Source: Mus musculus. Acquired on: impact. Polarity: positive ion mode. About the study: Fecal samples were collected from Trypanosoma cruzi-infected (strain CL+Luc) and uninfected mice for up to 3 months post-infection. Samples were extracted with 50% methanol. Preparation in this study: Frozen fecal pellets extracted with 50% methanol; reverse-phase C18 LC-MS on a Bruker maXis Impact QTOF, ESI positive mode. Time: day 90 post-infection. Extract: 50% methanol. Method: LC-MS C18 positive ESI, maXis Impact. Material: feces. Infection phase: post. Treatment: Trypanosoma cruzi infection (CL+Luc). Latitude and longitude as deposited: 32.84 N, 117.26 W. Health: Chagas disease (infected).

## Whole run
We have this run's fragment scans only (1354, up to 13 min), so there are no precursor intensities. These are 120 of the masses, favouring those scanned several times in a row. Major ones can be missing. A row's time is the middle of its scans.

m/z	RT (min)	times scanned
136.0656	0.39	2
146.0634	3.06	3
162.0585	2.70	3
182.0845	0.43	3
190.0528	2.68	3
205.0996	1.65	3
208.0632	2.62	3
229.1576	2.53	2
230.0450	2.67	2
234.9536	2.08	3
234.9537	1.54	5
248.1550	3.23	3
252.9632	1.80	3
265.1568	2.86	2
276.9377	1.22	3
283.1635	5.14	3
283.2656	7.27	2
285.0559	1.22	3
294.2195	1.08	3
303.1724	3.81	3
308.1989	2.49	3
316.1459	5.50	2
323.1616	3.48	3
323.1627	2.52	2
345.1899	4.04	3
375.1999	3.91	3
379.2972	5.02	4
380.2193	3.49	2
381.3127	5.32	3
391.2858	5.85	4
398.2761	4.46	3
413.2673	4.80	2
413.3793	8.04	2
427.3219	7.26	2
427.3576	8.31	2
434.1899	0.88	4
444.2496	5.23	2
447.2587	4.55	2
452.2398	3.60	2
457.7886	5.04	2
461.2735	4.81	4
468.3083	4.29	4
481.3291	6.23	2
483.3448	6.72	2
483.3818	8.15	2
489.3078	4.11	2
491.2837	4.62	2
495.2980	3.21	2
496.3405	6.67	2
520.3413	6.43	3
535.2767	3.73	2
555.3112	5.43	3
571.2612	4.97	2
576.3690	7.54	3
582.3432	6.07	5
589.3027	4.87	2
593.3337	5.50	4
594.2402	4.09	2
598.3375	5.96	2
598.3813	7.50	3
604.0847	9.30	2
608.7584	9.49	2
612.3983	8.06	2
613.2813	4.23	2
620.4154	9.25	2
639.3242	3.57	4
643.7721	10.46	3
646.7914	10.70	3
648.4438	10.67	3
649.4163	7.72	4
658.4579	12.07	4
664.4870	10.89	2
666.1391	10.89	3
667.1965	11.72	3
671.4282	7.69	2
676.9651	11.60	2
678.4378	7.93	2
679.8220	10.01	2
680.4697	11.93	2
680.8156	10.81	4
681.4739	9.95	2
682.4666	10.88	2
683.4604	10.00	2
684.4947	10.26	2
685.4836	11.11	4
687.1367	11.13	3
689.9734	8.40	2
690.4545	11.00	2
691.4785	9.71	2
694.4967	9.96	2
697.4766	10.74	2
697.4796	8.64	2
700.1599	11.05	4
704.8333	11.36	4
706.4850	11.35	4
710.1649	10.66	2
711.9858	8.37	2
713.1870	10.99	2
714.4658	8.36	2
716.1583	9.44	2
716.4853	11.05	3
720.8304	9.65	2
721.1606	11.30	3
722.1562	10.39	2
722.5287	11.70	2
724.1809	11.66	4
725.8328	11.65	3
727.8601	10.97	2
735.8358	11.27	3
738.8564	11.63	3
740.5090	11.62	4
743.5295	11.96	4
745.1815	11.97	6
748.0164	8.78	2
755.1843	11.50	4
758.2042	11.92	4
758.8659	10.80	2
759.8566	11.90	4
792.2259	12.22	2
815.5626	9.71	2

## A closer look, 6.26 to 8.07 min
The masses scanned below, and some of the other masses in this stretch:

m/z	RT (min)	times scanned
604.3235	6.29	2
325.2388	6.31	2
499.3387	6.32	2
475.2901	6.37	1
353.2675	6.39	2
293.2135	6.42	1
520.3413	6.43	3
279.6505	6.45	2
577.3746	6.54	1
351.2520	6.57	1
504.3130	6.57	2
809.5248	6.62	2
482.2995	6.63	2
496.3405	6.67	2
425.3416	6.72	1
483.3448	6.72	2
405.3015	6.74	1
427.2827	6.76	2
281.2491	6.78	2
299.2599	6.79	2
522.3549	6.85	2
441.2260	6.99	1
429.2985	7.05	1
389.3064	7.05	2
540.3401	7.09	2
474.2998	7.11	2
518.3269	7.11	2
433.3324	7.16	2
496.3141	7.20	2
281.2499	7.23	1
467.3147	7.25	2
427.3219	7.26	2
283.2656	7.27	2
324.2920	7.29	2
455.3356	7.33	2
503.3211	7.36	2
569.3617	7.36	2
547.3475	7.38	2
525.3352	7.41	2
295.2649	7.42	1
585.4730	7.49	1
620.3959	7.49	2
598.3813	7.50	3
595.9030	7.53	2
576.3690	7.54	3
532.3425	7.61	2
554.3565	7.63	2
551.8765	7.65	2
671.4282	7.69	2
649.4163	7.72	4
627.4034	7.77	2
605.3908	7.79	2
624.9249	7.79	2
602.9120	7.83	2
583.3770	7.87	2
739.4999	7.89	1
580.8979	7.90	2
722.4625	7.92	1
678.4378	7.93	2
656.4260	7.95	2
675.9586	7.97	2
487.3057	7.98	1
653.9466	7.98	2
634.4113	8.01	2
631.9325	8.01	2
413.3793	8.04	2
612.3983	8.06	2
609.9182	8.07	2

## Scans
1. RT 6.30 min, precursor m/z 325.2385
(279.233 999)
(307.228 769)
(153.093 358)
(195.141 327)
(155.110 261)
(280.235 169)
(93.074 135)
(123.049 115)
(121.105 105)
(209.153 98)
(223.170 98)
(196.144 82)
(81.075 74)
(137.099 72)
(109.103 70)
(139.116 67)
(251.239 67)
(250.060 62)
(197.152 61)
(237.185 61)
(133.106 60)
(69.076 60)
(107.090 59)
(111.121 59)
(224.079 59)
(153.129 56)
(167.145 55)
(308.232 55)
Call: Ion formula probably C19H33O4+. Confidence 0.74.
Peaks: 109.103 = C8H13+; 153.093 = C9H13O2+ (C10H20O2 lost); 153.129 = C10H17O+ (C9H16O3 lost); 167.145 = C11H19O+ (C8H14O3 lost); 223.170 = C14H23O2+ (C5H10O2 lost); 251.239 = C17H31O+ (C2H2O3 lost); 279.233 = C18H31O2+ (CH2O2 lost); 307.228 = C19H31O3+ (H2O lost)

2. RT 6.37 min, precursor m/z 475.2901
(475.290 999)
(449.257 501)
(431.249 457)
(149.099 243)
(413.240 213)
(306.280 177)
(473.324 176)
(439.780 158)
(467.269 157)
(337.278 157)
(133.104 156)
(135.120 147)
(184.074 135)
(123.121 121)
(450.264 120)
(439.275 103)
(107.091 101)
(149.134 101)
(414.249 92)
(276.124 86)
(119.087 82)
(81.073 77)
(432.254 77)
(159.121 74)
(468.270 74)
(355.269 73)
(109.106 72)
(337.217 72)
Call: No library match. No confident formula.

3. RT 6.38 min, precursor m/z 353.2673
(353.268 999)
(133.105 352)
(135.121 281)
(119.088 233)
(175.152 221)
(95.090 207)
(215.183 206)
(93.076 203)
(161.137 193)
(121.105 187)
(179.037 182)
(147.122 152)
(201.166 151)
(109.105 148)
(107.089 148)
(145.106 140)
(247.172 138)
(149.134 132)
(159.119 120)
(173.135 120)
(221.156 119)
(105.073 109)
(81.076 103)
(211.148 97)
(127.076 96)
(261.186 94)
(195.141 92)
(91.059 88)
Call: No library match. No confident formula.

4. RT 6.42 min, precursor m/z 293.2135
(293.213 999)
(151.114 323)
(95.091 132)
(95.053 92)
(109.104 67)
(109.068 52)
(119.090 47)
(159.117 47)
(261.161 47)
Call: Ion formula probably C18H29O3+. This scan alone may not settle the call.

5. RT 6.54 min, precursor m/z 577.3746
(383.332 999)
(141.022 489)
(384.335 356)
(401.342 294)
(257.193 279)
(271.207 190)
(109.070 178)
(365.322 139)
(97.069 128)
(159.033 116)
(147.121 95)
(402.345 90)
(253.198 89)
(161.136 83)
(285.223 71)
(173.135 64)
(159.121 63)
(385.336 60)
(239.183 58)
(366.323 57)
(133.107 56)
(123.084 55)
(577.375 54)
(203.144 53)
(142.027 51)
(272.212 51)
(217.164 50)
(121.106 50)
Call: Ion C33H53O8+, likely [M+H]+ of C33H52O8; structure open. Confidence 0.87. Likely class: Steroids and steroid derivatives.
Peaks: 173.135 = C13H17+; 203.144 = C14H19O+; 253.198 = C19H25+; 257.193 = C18H25O+; 271.207 = C19H27O+; 285.223 = C20H29O+; 365.322 = C27H41+; 383.332 = C27H43O+ (C6H10O7 lost); 577.375 = precursor

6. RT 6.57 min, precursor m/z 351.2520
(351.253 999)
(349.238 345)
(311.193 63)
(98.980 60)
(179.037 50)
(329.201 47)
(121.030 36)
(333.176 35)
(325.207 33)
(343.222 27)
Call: The ion is C19H36NaO4+. This ion alone may not settle the call.

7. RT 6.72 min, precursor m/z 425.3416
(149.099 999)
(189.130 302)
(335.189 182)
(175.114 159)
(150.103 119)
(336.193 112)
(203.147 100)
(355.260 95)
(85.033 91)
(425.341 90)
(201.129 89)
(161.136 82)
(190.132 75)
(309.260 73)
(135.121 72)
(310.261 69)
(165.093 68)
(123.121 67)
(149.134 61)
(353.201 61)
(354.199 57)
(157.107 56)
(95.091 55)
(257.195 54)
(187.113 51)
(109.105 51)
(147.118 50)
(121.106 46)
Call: Ion formula probably C29H45O2+. Some main peaks are unassigned, so the spectrum may be mixed.

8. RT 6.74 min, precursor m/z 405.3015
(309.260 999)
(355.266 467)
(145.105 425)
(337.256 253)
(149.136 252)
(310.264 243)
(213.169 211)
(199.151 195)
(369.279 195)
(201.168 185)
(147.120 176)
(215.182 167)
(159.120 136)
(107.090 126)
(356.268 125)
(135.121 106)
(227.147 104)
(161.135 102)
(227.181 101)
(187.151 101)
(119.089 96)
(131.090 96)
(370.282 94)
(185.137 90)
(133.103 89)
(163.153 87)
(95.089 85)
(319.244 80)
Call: [M+H]+ of methyl (3alpha)-3-hydroxy-12-oxocholan-24-oate (C25H40O4); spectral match. C1CC(O)CC2CCC3C(CC(=O)C4(C)C(C(C)CCC(=O)OC)CCC34)C12C. Compound class: Lipids and lipid-like molecules > Steroids and steroid derivatives.
Peaks: 133.103 = C10H13+; 215.182 = C16H23+ (C9H18O4 lost); 227.181 = C17H23+ (C8H18O4 lost); 309.260 = C23H33+; 319.244 = C24H31+; 337.256 = C24H33O+; 355.266 = C24H35O2+

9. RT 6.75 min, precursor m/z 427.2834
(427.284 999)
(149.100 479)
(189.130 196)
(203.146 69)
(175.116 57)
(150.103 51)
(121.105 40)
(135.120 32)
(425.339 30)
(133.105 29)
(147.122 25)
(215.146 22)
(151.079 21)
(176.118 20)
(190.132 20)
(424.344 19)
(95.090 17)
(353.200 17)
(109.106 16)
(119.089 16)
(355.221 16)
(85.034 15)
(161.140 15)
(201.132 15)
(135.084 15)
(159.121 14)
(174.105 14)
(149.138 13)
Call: Comes out with scan 8, and the two masses fit one molecule, C25H40O4, as [M+H]+ there and [M+Na]+ here. So this ion is probably C25H40NaO4+.

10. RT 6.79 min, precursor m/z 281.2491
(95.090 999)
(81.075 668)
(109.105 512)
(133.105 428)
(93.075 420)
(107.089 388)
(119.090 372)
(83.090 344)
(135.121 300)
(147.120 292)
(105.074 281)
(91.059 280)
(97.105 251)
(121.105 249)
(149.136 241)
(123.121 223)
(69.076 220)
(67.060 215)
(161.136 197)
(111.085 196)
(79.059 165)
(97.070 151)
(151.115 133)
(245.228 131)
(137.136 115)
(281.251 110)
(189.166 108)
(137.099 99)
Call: The ion is C18H33O2+. Some main peaks are unassigned, so the spectrum may be mixed.

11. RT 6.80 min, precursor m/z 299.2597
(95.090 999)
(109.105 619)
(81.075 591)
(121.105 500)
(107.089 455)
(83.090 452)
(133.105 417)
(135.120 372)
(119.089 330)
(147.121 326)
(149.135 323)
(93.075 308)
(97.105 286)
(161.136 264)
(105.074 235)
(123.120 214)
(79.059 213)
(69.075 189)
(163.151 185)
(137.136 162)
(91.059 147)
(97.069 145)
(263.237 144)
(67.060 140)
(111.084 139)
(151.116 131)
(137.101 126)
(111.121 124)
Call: The ion is C18H35O3+. This scan alone may not settle the call. Some main peaks are unassigned, so the spectrum may be mixed.

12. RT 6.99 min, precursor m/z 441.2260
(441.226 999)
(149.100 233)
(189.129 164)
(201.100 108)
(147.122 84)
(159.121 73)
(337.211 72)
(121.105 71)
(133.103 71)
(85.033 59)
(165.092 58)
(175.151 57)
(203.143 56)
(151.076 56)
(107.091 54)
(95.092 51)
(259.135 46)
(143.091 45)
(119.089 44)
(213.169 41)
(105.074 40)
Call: Ion formula probably C24H34NaO6+.

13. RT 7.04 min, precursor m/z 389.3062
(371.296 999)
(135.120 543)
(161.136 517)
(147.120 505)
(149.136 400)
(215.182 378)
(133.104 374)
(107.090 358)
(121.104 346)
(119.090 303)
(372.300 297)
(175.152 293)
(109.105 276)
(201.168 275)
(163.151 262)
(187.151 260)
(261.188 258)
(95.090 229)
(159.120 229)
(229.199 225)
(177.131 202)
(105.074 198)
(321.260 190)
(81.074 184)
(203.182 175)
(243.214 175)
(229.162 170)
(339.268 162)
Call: The ion is C25H41O3+. This scan alone may not settle the call. Some main peaks are unassigned, so the spectrum may be mixed.

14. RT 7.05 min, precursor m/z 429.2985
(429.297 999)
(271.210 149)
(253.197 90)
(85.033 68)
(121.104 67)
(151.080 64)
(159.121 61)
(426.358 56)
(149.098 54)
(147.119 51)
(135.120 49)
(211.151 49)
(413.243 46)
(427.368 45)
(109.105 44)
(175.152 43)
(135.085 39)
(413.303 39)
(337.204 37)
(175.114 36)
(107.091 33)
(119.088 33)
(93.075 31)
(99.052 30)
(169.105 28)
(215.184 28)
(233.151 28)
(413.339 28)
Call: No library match. No confident formula.

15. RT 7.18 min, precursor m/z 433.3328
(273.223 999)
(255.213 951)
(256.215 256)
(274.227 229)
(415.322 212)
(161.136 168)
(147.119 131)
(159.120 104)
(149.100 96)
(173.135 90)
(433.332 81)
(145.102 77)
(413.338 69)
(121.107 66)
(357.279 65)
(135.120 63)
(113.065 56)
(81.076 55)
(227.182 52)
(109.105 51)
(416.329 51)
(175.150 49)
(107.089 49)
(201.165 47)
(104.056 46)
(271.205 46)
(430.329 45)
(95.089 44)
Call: Ion formula probably C27H45O4+. This scan alone may not settle the call. Confidence 0.89.
Candidates for C27H44O4 [M+H]+, with the chance of each: CC1COC(C2(O)OC3CC4C5CCC6CC(O)CCC6(C)C5CCC4(C)C3C2C)C1 (17%); CC1COC2(OC3CC4C5CCC6CC(O)CCC6(C)C5CCC4(C)C3C2C)C(O)C1 (4%); Barbourgenin, CC1C2C(CC3C4CCC5CC(O)CCC5(C)C4CCC32C)OC12CCC(CO)CO2 (4%); none of these (75%)
Peaks: 145.102 = C11H13+; 201.165 = C15H21+; 227.182 = C17H23+; 255.213 = C19H27+ (C8H18O4 lost); 273.223 = C19H29O+ (C8H16O3 lost); 433.332 = precursor

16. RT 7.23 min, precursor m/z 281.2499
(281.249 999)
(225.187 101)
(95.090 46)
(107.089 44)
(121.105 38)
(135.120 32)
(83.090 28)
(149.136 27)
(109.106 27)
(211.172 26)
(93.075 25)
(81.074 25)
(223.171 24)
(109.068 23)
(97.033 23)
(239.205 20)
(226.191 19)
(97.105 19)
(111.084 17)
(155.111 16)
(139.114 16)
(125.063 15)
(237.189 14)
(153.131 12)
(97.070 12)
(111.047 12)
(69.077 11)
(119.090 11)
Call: Ion formula probably C18H33O2+.

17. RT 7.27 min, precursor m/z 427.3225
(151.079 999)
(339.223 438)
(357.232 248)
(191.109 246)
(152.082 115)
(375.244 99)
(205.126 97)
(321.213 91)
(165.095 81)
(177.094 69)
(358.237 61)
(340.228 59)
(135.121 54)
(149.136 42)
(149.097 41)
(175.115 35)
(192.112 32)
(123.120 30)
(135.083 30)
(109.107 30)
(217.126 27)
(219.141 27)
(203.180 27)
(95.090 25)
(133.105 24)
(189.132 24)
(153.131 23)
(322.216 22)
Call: Ion C28H43O3+, likely [M+H]+ of C28H42O3; structure open. Some main peaks are unassigned, so the spectrum may be mixed.

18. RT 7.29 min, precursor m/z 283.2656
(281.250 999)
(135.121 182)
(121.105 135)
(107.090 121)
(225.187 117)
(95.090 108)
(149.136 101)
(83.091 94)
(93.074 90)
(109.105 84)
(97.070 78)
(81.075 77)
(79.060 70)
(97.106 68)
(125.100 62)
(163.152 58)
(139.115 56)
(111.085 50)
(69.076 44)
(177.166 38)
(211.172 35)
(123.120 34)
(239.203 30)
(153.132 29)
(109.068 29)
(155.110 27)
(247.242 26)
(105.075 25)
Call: Ion formula probably C18H35O2+.

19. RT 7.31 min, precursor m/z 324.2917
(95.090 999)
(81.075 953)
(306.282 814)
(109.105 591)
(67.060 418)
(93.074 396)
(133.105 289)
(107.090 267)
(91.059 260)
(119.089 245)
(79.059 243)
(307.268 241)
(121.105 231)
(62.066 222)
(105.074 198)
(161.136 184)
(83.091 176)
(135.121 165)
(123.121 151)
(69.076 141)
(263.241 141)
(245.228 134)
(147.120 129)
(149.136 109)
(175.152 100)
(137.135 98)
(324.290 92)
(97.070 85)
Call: The ion is C20H38NO2+. This scan alone may not settle the call. Some main peaks are unassigned, so the spectrum may be mixed.

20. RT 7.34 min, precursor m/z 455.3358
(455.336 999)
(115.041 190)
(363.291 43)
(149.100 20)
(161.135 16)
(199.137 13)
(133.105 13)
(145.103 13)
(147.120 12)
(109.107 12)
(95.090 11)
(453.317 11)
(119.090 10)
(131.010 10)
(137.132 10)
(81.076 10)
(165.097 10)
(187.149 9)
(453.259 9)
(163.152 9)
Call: Ion C24H48NaO6+, likely [M+Na]+ of C24H48O6; structure open. Confidence 0.93. Likely class: Fatty Acyls. This scan alone may not settle the call.
Peaks: 115.041 = C5H7O3+; 145.103 = C11H13+; 187.149 = C14H19+; 455.336 = precursor

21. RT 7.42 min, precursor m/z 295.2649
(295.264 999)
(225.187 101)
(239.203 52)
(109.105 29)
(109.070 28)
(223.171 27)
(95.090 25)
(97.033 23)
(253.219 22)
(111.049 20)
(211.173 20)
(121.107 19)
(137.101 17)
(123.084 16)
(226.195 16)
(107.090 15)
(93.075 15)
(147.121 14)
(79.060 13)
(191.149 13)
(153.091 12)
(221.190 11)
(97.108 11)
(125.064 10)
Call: Ion formula probably C19H35O2+.

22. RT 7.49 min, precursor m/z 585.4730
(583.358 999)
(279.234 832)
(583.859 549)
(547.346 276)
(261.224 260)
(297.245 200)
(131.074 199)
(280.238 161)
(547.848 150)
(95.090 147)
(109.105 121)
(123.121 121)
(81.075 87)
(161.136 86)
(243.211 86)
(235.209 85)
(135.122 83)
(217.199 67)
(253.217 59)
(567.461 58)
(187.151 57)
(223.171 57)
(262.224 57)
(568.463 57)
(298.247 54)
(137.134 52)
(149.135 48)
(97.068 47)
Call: Ion formula probably C34H65O7+. This scan alone may not settle the call. Some main peaks are unassigned, so the spectrum may be mixed.

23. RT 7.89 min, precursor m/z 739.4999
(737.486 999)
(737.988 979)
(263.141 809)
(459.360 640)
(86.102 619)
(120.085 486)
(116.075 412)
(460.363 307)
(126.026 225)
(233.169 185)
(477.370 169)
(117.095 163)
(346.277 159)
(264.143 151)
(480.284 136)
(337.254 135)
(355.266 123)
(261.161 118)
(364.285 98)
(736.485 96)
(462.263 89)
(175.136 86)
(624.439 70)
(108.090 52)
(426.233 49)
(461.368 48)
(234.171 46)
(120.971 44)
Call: Ion formula probably C42H67N4O7+. This scan alone may not settle the call.

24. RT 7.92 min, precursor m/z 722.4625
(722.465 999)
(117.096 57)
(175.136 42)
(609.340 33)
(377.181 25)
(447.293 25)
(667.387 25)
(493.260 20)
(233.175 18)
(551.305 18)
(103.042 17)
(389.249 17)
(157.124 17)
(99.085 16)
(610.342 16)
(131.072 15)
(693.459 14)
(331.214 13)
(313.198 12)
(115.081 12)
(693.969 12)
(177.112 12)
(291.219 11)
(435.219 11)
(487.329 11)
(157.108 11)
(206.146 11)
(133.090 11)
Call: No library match. No confident formula.

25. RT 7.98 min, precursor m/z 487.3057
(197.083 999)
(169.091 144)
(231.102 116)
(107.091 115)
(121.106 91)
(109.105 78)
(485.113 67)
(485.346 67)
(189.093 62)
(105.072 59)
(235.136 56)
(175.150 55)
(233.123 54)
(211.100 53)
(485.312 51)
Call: The ion is C29H43O6+. This scan alone may not settle the call. Confidence 0.96.
Peaks: 105.072 = C8H9+; 189.093 = C12H13O2+; 197.083 = C10H13O4+; 235.136 = C14H19O3+

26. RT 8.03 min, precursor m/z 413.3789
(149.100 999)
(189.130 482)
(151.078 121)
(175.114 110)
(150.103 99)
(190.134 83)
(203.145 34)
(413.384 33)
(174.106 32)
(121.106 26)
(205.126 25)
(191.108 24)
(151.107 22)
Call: Ion formula probably C29H49O+. This scan alone may not settle the call. Some main peaks are unassigned, so the spectrum may be mixed.

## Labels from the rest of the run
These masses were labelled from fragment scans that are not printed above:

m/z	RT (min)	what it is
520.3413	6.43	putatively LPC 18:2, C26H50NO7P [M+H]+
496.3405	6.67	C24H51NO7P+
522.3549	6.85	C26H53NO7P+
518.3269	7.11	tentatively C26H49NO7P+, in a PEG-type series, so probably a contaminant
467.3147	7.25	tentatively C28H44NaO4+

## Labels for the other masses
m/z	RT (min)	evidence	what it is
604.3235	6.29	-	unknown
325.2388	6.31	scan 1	tentatively C19H33O4+
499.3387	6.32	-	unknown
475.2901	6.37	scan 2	unknown
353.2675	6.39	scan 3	unknown
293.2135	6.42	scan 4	tentatively C18H29O3+
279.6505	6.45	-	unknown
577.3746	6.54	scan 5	probably C33H52O8 [M+H]+
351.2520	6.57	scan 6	probably C19H36NaO4+
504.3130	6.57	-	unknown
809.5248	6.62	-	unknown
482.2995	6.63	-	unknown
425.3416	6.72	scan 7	tentatively C29H45O2+ (the spectrum may be mixed)
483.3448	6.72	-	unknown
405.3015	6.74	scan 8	putatively methyl (3alpha)-3-hydroxy-12-oxocholan-24-oate, C25H40O4 [M+H]+
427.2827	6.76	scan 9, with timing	probably [M+Na]+ of the molecule that gives 405.3015 (C25H40O4)
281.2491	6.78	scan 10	probably C18H33O2+ (the spectrum may be mixed)
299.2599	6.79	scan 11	probably C18H35O3+ (the spectrum may be mixed)
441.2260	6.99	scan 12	tentatively C24H34NaO6+
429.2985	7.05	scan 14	unknown
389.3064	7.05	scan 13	probably C25H41O3+ (the spectrum may be mixed)
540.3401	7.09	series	likely an ethoxylated polymer, one of a series 44.026 Da apart in neutral mass
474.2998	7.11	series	likely an ethoxylated polymer, one of a series 44.026 Da apart in neutral mass
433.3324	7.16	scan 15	tentatively C27H45O4+
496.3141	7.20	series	likely an ethoxylated polymer, one of a series 44.026 Da apart in neutral mass
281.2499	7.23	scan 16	tentatively C18H33O2+
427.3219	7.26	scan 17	probably C28H42O3 [M+H]+ (the spectrum may be mixed)
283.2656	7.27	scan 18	tentatively C18H35O2+
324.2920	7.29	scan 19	probably C20H38NO2+ (the spectrum may be mixed)
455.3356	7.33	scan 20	probably C24H48O6 [M+Na]+
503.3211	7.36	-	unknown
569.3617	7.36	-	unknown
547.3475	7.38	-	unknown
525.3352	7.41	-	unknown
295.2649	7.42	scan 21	tentatively C19H35O2+
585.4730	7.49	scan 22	tentatively C34H65O7+ (the spectrum may be mixed)
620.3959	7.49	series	likely an ethoxylated polymer, one of a series 44.026 Da apart in neutral mass
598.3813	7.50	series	likely an ethoxylated polymer, one of a series 44.026 Da apart in neutral mass
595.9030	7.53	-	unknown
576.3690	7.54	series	likely an ethoxylated polymer, one of a series 44.026 Da apart in neutral mass
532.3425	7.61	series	likely an ethoxylated polymer, one of a series 44.026 Da apart in neutral mass
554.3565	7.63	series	likely an ethoxylated polymer, one of a series 44.026 Da apart in neutral mass
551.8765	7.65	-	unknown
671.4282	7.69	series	likely an ethoxylated polymer, one of a series 44.026 Da apart in neutral mass
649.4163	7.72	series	likely an ethoxylated polymer, one of a series 44.026 Da apart in neutral mass
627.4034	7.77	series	likely an ethoxylated polymer, one of a series 44.026 Da apart in neutral mass
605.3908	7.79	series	likely an ethoxylated polymer, one of a series 44.026 Da apart in neutral mass
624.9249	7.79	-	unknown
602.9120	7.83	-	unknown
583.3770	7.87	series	likely an ethoxylated polymer, one of a series 44.026 Da apart in neutral mass
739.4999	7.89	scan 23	tentatively C42H67N4O7+
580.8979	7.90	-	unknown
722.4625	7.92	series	likely an ethoxylated polymer, one of a series 44.026 Da apart in neutral mass
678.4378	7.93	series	likely an ethoxylated polymer, one of a series 44.026 Da apart in neutral mass
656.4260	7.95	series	likely an ethoxylated polymer, one of a series 44.026 Da apart in neutral mass
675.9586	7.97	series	likely an ethoxylated polymer, one of a series 44.026 Da apart in neutral mass
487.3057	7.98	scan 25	probably C29H43O6+
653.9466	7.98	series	likely an ethoxylated polymer, one of a series 44.026 Da apart in neutral mass
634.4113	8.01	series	likely an ethoxylated polymer, one of a series 44.026 Da apart in neutral mass
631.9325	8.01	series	likely an ethoxylated polymer, one of a series 44.026 Da apart in neutral mass
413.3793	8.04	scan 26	tentatively C29H49O+ (the spectrum may be mixed)
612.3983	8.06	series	likely an ethoxylated polymer, one of a series 44.026 Da apart in neutral mass
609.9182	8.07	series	likely an ethoxylated polymer, one of a series 44.026 Da apart in neutral mass

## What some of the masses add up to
- At 6.74 min, 2 masses probably come from one molecule, putatively methyl (3alpha)-3-hydroxy-12-oxocholan-24-oate (C25H40O4): 405.3015 [M+H]+ and 427.2827 [M+Na]+.